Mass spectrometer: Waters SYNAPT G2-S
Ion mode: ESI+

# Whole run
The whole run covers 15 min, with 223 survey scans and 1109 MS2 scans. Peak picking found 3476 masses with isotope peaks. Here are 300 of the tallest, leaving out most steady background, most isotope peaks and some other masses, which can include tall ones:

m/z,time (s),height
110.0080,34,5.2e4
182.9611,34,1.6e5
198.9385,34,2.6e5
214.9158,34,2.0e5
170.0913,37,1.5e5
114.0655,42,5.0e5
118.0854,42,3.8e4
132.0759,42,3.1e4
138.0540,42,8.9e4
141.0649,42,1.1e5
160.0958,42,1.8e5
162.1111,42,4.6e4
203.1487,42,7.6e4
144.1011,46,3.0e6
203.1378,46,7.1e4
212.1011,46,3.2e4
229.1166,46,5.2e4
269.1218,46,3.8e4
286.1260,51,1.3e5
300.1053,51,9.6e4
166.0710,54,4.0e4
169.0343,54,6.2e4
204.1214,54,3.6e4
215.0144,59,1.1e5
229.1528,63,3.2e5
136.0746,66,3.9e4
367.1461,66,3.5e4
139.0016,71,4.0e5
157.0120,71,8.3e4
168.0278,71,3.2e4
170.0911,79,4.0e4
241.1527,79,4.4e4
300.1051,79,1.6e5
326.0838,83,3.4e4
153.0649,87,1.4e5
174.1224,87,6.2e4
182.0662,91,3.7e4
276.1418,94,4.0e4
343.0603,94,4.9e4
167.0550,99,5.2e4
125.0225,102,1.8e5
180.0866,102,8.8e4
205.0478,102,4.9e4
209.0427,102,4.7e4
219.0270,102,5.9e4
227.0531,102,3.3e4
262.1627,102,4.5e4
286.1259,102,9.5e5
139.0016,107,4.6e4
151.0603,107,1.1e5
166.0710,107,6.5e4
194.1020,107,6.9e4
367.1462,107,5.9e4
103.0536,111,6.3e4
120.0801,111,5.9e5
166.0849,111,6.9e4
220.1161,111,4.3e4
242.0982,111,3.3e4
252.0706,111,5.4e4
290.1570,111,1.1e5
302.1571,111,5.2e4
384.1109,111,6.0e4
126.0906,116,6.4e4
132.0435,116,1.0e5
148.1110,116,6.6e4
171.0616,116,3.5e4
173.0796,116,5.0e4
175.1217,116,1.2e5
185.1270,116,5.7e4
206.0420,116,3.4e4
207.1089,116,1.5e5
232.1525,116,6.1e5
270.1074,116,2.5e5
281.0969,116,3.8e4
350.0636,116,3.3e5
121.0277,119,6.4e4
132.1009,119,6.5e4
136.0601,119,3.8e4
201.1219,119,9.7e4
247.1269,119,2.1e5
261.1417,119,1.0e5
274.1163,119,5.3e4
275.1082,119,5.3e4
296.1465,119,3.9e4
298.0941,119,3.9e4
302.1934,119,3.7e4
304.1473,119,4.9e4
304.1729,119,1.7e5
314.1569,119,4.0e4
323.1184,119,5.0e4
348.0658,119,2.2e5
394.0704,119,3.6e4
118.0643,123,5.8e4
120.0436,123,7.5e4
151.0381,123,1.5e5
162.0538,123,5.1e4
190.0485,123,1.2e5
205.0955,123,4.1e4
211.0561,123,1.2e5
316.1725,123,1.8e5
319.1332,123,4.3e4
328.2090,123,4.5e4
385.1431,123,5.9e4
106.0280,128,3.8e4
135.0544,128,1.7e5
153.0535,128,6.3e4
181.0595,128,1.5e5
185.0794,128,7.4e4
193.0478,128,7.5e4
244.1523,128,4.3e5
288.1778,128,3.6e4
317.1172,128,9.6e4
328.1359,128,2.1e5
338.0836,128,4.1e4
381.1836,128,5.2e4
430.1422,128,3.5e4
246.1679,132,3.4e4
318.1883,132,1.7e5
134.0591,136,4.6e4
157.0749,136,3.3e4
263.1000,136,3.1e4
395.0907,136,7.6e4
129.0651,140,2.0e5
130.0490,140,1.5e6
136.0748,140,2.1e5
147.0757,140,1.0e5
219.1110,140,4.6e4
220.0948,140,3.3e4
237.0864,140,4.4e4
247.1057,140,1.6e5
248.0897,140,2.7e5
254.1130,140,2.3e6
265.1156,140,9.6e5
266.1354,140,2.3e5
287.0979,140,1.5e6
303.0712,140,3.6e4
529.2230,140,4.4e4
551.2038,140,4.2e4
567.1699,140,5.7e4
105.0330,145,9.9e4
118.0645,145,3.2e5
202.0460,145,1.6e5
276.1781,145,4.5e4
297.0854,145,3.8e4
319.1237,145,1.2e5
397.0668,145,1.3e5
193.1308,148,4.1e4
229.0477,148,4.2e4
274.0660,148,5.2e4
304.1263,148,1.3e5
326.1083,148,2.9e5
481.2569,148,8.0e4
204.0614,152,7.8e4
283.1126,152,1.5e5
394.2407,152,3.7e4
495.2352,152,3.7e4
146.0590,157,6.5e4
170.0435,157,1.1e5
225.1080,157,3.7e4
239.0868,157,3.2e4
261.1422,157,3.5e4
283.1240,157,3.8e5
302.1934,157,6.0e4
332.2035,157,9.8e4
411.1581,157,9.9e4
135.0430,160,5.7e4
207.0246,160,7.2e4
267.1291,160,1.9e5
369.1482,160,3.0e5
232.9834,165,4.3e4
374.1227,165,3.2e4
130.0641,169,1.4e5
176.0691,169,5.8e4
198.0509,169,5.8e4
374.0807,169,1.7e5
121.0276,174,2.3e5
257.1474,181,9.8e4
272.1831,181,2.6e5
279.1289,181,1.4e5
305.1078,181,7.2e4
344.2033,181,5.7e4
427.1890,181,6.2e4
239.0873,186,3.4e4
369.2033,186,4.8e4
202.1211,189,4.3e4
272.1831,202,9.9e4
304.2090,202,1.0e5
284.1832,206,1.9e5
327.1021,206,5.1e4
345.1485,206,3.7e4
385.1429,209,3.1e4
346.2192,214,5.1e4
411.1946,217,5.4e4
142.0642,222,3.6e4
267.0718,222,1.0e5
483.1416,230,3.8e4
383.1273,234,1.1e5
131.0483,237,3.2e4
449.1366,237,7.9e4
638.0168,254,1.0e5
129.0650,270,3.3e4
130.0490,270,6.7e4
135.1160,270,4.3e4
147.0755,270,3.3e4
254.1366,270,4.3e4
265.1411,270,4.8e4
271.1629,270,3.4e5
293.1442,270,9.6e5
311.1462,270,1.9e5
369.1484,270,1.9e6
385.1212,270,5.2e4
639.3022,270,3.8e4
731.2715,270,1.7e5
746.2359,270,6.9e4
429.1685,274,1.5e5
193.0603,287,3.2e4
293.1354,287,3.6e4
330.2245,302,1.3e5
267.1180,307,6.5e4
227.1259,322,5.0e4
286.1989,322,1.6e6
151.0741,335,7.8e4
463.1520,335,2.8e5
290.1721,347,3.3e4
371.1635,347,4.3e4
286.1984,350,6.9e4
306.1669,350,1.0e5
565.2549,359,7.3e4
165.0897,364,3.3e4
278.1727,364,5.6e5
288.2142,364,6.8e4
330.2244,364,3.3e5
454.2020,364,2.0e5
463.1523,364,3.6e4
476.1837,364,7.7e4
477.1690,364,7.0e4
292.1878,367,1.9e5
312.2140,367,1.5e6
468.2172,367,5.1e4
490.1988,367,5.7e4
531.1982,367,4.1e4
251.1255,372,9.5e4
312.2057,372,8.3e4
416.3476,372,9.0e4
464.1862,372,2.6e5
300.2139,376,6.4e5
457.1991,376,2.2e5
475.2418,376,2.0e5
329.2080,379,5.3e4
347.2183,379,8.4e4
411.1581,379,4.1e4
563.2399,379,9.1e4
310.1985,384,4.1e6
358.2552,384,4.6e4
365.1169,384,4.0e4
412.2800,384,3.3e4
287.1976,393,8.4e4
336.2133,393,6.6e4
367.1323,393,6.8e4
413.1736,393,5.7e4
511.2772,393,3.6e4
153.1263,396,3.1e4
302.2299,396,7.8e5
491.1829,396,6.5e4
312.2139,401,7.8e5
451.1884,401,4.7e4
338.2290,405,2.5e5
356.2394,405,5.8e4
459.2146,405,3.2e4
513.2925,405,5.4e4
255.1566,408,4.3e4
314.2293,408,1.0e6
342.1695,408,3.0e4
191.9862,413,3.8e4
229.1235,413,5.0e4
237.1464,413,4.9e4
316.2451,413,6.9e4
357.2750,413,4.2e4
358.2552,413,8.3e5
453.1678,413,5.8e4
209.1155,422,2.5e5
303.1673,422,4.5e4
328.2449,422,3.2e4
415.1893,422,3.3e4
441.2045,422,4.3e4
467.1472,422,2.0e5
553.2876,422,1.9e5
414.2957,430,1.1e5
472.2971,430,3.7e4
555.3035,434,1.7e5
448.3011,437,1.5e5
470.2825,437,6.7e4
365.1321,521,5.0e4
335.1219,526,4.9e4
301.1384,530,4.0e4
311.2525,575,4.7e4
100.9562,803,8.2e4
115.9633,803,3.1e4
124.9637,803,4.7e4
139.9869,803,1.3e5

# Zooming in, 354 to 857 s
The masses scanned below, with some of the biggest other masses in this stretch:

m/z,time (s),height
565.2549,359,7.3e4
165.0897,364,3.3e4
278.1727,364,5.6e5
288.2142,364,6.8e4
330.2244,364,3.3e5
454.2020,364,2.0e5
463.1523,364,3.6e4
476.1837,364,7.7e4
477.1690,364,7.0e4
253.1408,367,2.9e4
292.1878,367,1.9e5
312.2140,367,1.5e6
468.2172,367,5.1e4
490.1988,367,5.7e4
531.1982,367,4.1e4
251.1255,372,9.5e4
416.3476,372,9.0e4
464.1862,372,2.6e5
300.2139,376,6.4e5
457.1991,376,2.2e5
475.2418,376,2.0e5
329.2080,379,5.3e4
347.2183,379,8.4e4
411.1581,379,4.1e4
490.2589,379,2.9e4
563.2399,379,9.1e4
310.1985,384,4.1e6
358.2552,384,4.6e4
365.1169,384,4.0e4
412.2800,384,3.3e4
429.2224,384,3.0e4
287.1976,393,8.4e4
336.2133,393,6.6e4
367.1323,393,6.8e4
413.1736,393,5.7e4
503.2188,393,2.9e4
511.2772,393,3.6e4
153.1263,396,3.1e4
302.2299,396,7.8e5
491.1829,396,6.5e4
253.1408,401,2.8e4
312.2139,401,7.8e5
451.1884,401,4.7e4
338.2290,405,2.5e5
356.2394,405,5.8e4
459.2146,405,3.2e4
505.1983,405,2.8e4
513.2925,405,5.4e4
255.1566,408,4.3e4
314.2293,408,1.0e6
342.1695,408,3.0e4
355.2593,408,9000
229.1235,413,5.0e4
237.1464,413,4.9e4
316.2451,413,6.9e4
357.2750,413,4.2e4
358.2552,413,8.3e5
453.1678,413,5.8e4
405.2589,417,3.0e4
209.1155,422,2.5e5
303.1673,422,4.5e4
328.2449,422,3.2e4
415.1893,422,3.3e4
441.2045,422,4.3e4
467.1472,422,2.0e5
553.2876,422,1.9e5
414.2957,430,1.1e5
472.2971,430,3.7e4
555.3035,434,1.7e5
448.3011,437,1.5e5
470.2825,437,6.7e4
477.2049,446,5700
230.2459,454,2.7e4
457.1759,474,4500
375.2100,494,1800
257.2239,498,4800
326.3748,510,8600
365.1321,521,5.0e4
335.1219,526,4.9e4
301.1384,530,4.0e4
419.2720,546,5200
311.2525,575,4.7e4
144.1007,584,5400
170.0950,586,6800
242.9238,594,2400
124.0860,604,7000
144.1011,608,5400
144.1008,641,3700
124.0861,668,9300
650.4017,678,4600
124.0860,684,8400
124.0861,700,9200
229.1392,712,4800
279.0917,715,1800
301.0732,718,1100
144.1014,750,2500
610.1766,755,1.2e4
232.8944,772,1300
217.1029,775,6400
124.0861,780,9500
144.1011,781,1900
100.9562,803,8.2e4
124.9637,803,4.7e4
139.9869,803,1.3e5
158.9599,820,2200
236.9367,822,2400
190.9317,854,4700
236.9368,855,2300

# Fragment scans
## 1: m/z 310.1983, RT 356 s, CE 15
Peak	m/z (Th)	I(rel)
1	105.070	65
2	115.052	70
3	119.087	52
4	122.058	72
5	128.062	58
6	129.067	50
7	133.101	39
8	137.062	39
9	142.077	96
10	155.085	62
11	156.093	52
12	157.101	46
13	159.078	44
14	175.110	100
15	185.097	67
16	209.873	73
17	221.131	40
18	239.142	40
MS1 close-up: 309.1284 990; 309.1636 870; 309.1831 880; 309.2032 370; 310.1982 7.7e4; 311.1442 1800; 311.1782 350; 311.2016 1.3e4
The ion is C17H28NO4+. A better scan would help confirm this.

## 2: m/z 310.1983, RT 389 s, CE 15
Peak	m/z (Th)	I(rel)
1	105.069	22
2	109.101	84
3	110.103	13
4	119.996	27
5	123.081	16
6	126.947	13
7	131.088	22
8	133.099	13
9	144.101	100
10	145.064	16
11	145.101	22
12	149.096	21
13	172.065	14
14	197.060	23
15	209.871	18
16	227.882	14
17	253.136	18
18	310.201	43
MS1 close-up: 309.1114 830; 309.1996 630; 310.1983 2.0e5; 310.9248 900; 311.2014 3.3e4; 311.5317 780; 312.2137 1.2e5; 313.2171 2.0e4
Ion formula probably C17H28NO4+. A better scan would help confirm this.

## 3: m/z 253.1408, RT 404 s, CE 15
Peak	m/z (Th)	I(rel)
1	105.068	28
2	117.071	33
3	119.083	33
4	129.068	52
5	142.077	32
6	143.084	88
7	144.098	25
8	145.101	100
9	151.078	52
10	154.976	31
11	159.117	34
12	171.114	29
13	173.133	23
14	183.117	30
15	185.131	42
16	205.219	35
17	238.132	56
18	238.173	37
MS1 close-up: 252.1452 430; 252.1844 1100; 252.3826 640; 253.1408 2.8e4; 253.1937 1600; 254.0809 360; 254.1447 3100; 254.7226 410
Ion formula probably C14H21O4+. A better scan would help confirm this. Some main peaks are unassigned, so the spectrum may be mixed.

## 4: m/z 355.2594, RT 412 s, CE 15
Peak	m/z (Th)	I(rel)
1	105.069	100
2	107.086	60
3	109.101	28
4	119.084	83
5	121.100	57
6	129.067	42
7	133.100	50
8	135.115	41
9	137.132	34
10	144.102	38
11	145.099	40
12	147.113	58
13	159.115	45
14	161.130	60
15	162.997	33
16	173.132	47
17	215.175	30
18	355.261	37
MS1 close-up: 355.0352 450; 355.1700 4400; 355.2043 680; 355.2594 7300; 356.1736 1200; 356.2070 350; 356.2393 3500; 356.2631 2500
Tentatively the lipid CAR 10:1 (C17H31NO4, [M+CH3CN+H]+). This ion alone may not settle the call. The spectrum may be mixed.

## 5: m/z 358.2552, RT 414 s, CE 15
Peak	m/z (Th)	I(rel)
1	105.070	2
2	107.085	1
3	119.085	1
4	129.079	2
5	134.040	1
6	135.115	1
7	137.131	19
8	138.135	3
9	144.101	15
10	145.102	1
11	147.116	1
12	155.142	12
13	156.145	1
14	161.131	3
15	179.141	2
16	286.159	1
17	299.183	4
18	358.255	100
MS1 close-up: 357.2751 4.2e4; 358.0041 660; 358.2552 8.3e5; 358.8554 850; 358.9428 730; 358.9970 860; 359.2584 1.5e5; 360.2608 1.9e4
Neutral losses: C3H9N to 299.183. Fragments with one fitting formula: 105.070 C8H9+. Formula: undetermined. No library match.

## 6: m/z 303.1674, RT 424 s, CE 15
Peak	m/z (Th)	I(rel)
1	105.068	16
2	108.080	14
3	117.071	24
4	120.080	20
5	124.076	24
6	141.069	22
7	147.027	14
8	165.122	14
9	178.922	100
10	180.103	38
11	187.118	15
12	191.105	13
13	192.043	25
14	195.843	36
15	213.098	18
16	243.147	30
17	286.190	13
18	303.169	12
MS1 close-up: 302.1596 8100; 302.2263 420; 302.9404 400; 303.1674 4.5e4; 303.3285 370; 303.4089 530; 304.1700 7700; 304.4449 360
Neutral losses: C2H4O2 to 243.147. Ion formula probably C17H23N2O3+. A better scan would help confirm this. Some main peaks are unassigned, so the spectrum may be mixed.

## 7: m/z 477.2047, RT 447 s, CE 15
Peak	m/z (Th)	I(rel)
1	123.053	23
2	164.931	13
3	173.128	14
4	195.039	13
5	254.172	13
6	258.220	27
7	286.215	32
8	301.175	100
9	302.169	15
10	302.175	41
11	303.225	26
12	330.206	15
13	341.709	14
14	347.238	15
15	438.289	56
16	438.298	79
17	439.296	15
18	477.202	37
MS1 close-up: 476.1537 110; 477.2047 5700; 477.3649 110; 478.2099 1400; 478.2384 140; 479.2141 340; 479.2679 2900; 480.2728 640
Neutral losses: C6H8O6 to 301.175. Formula: undetermined. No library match.

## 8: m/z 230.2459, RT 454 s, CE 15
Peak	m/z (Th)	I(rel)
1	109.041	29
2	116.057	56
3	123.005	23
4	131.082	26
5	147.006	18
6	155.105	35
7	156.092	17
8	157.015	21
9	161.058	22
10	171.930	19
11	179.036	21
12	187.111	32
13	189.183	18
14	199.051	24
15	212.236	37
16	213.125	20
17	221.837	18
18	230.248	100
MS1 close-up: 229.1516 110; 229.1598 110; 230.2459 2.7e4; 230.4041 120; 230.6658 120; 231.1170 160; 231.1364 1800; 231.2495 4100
Neutral losses: H2O to 212.236. Ion formula probably C14H32NO+. A better scan would help confirm this. Some main peaks are unassigned, so the spectrum may be mixed.

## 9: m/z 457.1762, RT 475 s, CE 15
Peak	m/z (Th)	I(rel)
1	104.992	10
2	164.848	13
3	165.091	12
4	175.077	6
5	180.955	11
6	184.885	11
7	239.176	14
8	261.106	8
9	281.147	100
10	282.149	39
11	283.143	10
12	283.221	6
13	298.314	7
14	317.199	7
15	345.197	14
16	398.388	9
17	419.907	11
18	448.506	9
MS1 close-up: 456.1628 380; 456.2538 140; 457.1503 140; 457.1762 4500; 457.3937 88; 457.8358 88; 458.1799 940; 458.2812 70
Neutral losses: C6H8O6 to 281.147. Formula: undetermined. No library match.

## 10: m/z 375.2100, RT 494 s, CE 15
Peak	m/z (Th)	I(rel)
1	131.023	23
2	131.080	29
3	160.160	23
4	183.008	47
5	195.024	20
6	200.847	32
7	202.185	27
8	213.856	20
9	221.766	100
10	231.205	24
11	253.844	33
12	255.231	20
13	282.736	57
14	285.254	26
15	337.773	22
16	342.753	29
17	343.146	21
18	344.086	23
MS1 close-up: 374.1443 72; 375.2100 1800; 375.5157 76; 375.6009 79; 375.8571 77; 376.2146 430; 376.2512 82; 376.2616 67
Fragments with one fitting formula: 131.080 C5H11N2O2+. Formula: undetermined. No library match.

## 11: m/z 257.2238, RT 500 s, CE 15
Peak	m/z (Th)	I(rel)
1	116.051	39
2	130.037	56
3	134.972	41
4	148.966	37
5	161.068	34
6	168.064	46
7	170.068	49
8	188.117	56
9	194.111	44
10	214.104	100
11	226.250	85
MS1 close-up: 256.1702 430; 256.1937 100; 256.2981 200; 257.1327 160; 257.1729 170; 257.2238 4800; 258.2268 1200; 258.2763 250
Ion formula probably C19H29+. A better scan would help confirm this. Some main peaks are unassigned, so the spectrum may be mixed.

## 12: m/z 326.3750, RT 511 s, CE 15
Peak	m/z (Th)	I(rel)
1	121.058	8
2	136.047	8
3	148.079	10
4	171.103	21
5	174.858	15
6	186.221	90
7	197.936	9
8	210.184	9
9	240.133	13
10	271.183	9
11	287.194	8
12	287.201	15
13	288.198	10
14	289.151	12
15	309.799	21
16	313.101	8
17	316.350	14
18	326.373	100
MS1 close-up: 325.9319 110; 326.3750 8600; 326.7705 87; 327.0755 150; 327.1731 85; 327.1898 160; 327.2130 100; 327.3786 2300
Ion formula probably C22H48N+. A better scan would help confirm this.

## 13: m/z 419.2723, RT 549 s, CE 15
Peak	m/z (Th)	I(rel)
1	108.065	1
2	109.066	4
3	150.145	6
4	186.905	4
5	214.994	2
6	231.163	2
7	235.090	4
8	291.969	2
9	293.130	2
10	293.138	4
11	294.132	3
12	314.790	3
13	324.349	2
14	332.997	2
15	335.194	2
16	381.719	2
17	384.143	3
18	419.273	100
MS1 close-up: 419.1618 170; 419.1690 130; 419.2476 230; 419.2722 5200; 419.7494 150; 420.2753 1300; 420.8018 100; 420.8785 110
Fragments with one fitting formula: 108.065 C3H10NO3+. Formula: undetermined. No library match.

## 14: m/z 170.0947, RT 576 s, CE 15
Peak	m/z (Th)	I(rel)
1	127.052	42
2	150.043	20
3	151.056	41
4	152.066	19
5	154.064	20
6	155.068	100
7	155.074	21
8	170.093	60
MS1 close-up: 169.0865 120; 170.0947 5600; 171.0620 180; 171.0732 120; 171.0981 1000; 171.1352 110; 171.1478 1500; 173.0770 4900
The ion is C12H12N+. A better scan would help confirm this. Some main peaks are unassigned, so the spectrum may be mixed.

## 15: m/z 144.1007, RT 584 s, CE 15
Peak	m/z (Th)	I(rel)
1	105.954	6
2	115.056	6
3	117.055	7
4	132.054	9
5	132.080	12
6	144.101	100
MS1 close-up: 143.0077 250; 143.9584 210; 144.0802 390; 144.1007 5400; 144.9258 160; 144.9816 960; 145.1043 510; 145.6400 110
The ion is C7H14NO2+. A better scan would help confirm this.

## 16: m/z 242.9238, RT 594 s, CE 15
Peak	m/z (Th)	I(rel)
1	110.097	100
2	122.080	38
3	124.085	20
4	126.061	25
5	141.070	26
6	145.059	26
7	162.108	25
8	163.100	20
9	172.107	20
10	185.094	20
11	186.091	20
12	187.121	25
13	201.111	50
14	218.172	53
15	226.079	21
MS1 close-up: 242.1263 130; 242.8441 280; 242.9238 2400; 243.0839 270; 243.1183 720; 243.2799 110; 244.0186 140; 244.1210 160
Formula: undetermined. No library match. The spectrum may be mixed.

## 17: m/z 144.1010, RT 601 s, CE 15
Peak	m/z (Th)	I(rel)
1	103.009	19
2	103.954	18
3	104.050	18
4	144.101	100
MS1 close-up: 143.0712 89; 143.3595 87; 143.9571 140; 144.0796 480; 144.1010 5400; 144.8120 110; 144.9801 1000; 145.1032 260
Ion formula probably C7H14NO2+. A better scan would help confirm this.

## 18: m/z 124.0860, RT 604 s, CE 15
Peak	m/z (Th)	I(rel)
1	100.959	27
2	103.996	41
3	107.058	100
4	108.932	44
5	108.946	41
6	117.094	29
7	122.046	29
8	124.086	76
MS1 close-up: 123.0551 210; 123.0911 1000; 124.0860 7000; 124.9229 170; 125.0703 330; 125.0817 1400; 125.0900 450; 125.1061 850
The ion is C6H10N3+. A better scan would help confirm this. Some main peaks are unassigned, so the spectrum may be mixed.

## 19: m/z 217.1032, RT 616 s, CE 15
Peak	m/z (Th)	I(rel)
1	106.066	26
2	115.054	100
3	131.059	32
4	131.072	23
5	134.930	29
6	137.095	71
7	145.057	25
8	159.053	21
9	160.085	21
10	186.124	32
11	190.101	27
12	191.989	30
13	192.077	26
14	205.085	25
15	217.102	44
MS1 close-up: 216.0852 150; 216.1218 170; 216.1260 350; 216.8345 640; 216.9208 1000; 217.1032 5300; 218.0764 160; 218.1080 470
Fragments with one fitting formula: 115.054 C9H7+. Formula: undetermined. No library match.

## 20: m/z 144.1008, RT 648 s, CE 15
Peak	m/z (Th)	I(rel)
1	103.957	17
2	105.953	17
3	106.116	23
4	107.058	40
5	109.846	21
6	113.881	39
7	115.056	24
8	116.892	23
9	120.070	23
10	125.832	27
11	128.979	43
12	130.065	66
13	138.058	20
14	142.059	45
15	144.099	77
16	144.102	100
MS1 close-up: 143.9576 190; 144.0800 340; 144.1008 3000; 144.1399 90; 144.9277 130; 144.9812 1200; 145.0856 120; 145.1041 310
Ion formula probably C7H14NO2+. A better scan would help confirm this. Some main peaks are unassigned, so the spectrum may be mixed.

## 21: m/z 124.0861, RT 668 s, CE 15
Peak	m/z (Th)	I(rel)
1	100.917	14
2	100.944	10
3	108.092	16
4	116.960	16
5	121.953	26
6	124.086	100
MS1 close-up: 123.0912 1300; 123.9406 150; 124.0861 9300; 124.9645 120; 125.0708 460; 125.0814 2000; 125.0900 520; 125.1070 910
The ion is C6H10N3+. A better scan would help confirm this.

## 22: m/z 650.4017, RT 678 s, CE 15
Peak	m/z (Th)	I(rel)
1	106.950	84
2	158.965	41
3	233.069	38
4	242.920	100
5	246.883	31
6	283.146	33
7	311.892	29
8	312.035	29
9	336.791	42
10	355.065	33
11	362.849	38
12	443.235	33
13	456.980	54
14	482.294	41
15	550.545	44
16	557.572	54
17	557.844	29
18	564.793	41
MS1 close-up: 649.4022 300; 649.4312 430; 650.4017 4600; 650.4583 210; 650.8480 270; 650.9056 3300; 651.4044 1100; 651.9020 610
Formula: undetermined. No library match. The spectrum may be mixed.

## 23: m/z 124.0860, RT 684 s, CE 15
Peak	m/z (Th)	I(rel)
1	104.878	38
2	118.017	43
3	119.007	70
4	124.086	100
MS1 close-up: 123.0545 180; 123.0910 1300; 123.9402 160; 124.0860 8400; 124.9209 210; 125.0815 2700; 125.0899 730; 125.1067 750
Ion formula probably C6H10N3+. A better scan would help confirm this. Some main peaks are unassigned, so the spectrum may be mixed.

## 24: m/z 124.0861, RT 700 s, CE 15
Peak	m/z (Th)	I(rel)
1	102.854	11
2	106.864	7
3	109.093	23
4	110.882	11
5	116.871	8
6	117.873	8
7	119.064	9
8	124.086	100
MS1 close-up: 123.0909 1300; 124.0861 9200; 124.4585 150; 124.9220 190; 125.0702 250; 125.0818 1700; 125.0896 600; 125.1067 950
Ion formula probably C6H10N3+. A better scan would help confirm this.

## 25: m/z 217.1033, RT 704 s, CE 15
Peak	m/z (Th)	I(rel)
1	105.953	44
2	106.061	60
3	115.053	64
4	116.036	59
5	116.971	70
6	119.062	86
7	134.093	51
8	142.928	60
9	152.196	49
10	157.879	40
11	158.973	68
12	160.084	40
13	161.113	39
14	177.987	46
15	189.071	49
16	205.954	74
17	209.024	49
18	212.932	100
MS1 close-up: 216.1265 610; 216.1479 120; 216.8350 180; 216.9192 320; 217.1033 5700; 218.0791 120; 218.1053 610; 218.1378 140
Neutral losses: C2H4 to 189.071. Formula: undetermined. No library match.

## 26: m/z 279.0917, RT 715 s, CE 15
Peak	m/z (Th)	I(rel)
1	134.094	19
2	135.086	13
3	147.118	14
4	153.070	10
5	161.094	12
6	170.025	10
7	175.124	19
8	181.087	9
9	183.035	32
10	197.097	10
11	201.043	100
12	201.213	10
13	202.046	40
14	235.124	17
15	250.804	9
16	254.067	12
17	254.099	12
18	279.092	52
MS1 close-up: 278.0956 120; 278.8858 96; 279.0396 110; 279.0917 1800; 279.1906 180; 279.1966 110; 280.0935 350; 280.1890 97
Fragments with one fitting formula: 147.118 C11H15+. Ranked ion formulas (unconfirmed): C12H15N4O2S+, score 0.20. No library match. The spectrum may be mixed.

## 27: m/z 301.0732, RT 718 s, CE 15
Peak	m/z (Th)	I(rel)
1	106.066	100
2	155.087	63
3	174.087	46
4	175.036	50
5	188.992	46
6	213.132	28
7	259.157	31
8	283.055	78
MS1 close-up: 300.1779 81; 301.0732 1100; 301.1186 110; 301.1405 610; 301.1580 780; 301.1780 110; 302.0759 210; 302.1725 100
The ion is C18H15NaOP+. This ion alone may not settle the call. Some main peaks are unassigned, so the spectrum may be mixed. The spectrum may be mixed.

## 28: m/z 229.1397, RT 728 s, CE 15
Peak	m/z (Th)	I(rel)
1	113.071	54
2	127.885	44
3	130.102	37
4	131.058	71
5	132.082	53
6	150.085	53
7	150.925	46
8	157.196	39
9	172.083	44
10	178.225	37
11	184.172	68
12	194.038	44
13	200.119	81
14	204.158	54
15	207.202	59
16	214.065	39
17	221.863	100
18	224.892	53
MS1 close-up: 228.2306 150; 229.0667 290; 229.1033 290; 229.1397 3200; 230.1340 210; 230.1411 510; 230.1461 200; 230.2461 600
Formula: undetermined. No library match.

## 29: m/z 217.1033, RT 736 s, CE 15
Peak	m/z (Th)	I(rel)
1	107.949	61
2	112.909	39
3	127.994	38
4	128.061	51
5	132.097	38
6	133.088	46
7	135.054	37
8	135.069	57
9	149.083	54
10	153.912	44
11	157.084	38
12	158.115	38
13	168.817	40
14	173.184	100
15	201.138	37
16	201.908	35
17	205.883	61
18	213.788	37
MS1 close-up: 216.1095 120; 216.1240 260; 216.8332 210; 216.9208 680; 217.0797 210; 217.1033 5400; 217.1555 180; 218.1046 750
Formula: undetermined. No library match.

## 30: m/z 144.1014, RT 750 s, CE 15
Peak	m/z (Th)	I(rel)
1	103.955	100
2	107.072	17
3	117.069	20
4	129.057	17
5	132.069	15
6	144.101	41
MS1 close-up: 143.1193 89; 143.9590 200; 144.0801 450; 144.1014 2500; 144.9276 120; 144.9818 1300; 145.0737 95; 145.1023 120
Ion formula probably C7H14NO2+. Some main peaks are unassigned, so the spectrum may be mixed.

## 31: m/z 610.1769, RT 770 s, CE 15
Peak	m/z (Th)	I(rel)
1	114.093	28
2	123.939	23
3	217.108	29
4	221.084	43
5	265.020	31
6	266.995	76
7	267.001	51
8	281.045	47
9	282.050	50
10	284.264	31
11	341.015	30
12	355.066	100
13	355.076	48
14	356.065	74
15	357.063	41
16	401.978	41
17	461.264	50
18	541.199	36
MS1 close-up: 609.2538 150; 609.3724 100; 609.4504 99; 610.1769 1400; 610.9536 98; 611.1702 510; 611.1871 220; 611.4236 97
Ion formula probably C27H32NO15+.

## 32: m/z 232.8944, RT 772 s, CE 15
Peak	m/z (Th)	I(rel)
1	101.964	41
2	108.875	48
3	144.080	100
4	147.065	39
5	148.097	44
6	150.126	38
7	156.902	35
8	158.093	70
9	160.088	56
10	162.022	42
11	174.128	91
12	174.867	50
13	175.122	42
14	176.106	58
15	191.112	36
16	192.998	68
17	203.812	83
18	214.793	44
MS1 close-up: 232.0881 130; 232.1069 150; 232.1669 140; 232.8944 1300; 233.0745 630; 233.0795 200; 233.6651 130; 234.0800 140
Formula: undetermined. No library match. The spectrum may be mixed.

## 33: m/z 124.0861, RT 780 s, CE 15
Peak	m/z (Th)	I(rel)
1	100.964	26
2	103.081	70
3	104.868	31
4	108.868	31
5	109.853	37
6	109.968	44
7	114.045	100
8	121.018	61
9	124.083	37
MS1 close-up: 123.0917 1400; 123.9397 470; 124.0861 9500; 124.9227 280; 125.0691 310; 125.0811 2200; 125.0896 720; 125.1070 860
The ion is C6H10N3+. A better scan would help confirm this. Some main peaks are unassigned, so the spectrum may be mixed.

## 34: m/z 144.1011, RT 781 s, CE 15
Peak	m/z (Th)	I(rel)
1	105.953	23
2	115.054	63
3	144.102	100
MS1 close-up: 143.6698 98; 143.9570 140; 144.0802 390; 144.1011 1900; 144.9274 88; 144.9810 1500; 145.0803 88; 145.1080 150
Ion formula probably C7H14NO2+. A better scan would help confirm this. The spectrum may be mixed.

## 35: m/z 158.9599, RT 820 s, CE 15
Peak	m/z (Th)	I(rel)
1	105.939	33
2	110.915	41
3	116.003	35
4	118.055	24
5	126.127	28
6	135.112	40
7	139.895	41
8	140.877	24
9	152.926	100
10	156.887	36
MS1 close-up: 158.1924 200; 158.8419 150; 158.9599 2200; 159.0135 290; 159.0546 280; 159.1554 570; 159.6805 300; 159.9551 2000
Formula: undetermined. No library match. The spectrum may be mixed.

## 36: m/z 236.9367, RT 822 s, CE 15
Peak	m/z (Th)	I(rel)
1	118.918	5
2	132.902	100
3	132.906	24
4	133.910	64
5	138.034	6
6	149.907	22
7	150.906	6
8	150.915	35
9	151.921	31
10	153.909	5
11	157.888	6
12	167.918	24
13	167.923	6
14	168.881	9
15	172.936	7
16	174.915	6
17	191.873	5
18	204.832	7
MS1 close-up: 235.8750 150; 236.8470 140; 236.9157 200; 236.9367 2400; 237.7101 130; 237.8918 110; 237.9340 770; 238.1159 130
Likely inorganic or metal-containing ion.

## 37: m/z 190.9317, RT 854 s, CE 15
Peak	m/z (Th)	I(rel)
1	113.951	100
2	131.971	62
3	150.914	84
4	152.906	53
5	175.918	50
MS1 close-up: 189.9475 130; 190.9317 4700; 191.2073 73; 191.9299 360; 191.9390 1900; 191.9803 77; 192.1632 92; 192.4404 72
Likely inorganic or metal-containing ion. A better scan would help confirm this.

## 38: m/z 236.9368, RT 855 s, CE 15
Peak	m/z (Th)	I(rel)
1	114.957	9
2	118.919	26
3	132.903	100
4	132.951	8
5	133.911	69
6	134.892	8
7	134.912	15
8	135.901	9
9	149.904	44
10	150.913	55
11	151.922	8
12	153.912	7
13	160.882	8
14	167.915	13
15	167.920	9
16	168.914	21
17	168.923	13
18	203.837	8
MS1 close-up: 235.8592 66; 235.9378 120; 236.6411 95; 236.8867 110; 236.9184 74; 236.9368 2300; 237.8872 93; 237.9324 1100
Likely inorganic or metal-containing ion.

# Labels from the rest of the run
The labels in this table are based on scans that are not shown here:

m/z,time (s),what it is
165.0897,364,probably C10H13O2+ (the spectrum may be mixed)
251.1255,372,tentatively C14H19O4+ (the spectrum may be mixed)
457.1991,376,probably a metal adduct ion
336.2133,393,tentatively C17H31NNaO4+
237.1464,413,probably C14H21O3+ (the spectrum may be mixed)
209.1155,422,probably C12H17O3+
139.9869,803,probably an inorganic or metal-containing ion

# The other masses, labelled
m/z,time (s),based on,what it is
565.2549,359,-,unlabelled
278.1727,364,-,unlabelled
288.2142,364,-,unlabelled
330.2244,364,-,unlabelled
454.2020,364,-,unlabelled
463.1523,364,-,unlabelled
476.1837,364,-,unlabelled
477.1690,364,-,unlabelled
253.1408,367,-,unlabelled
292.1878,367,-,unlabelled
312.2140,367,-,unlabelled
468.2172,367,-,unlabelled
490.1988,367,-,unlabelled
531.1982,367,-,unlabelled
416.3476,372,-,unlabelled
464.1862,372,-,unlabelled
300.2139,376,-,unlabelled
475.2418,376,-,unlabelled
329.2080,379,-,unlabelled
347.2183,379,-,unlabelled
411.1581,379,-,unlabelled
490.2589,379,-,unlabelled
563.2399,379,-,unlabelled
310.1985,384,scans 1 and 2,probably C17H28NO4+
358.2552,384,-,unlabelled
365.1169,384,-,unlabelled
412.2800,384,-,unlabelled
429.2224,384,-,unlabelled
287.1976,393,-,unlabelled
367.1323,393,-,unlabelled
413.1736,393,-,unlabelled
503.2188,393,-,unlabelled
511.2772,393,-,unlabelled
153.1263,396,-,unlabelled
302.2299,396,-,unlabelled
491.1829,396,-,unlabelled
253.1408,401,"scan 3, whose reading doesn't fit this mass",unlabelled
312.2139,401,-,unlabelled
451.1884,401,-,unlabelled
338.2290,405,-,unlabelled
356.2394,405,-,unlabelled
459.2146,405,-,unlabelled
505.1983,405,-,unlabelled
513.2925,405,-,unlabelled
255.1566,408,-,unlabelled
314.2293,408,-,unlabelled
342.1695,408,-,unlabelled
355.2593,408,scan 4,"tentatively CAR 10:1, C17H31NO4 [M+CH3CN+H]+ (the spectrum may be mixed)"
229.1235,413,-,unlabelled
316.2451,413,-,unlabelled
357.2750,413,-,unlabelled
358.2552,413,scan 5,unlabelled
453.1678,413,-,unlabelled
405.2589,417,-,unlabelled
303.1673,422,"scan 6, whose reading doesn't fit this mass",unlabelled
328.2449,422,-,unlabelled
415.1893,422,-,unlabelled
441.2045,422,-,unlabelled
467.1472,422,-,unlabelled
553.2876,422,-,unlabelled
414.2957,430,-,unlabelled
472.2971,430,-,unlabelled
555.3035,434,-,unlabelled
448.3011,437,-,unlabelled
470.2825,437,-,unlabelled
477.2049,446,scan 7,unlabelled
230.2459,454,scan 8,tentatively C14H32NO+ (the spectrum may be mixed)
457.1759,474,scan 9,unlabelled
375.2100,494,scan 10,unlabelled
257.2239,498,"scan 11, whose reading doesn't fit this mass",unlabelled
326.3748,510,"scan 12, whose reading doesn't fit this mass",unlabelled
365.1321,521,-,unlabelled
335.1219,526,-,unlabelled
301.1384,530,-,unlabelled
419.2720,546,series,"probably an ethoxylated polymer, one of a series with steps of C2H4O"
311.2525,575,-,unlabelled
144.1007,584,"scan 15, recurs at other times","probably C7H14NO2+ (perhaps background, or a peak's tail)"
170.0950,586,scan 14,probably C12H12N+ (the spectrum may be mixed)
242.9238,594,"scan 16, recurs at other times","unlabelled (perhaps background, or a peak's tail)"
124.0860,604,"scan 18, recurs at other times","probably C6H10N3+ (the spectrum may be mixed) (perhaps background, or a peak's tail)"
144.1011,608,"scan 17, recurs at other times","tentatively C7H14NO2+ (perhaps background, or a peak's tail)"
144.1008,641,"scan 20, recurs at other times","tentatively C7H14NO2+ (the spectrum may be mixed) (perhaps background, or a peak's tail)"
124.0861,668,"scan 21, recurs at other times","probably C6H10N3+ (perhaps background, or a peak's tail)"
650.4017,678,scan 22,unlabelled
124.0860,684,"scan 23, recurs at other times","tentatively C6H10N3+ (the spectrum may be mixed) (perhaps background, or a peak's tail)"
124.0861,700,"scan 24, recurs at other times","tentatively C6H10N3+ (perhaps background, or a peak's tail)"
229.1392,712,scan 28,unlabelled
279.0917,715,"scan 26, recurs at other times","unlabelled (perhaps background, or a peak's tail)"
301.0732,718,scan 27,probably C18H15NaOP+ (the spectrum may be mixed)
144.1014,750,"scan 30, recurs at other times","tentatively C7H14NO2+ (the spectrum may be mixed) (perhaps background, or a peak's tail)"
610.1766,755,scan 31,tentatively C27H32NO15+
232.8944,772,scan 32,unlabelled
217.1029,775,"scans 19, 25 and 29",unlabelled
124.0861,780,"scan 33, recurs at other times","probably C6H10N3+ (the spectrum may be mixed) (perhaps background, or a peak's tail)"
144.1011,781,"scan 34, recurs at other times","tentatively C7H14NO2+ (the spectrum may be mixed) (perhaps background, or a peak's tail)"
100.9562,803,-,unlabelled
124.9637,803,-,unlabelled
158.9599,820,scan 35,unlabelled
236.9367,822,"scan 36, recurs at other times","probably an inorganic or metal-containing ion (perhaps background, or a peak's tail)"
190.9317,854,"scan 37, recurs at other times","probably an inorganic or metal-containing ion (perhaps background, or a peak's tail)"
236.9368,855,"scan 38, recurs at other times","probably an inorganic or metal-containing ion (perhaps background, or a peak's tail)"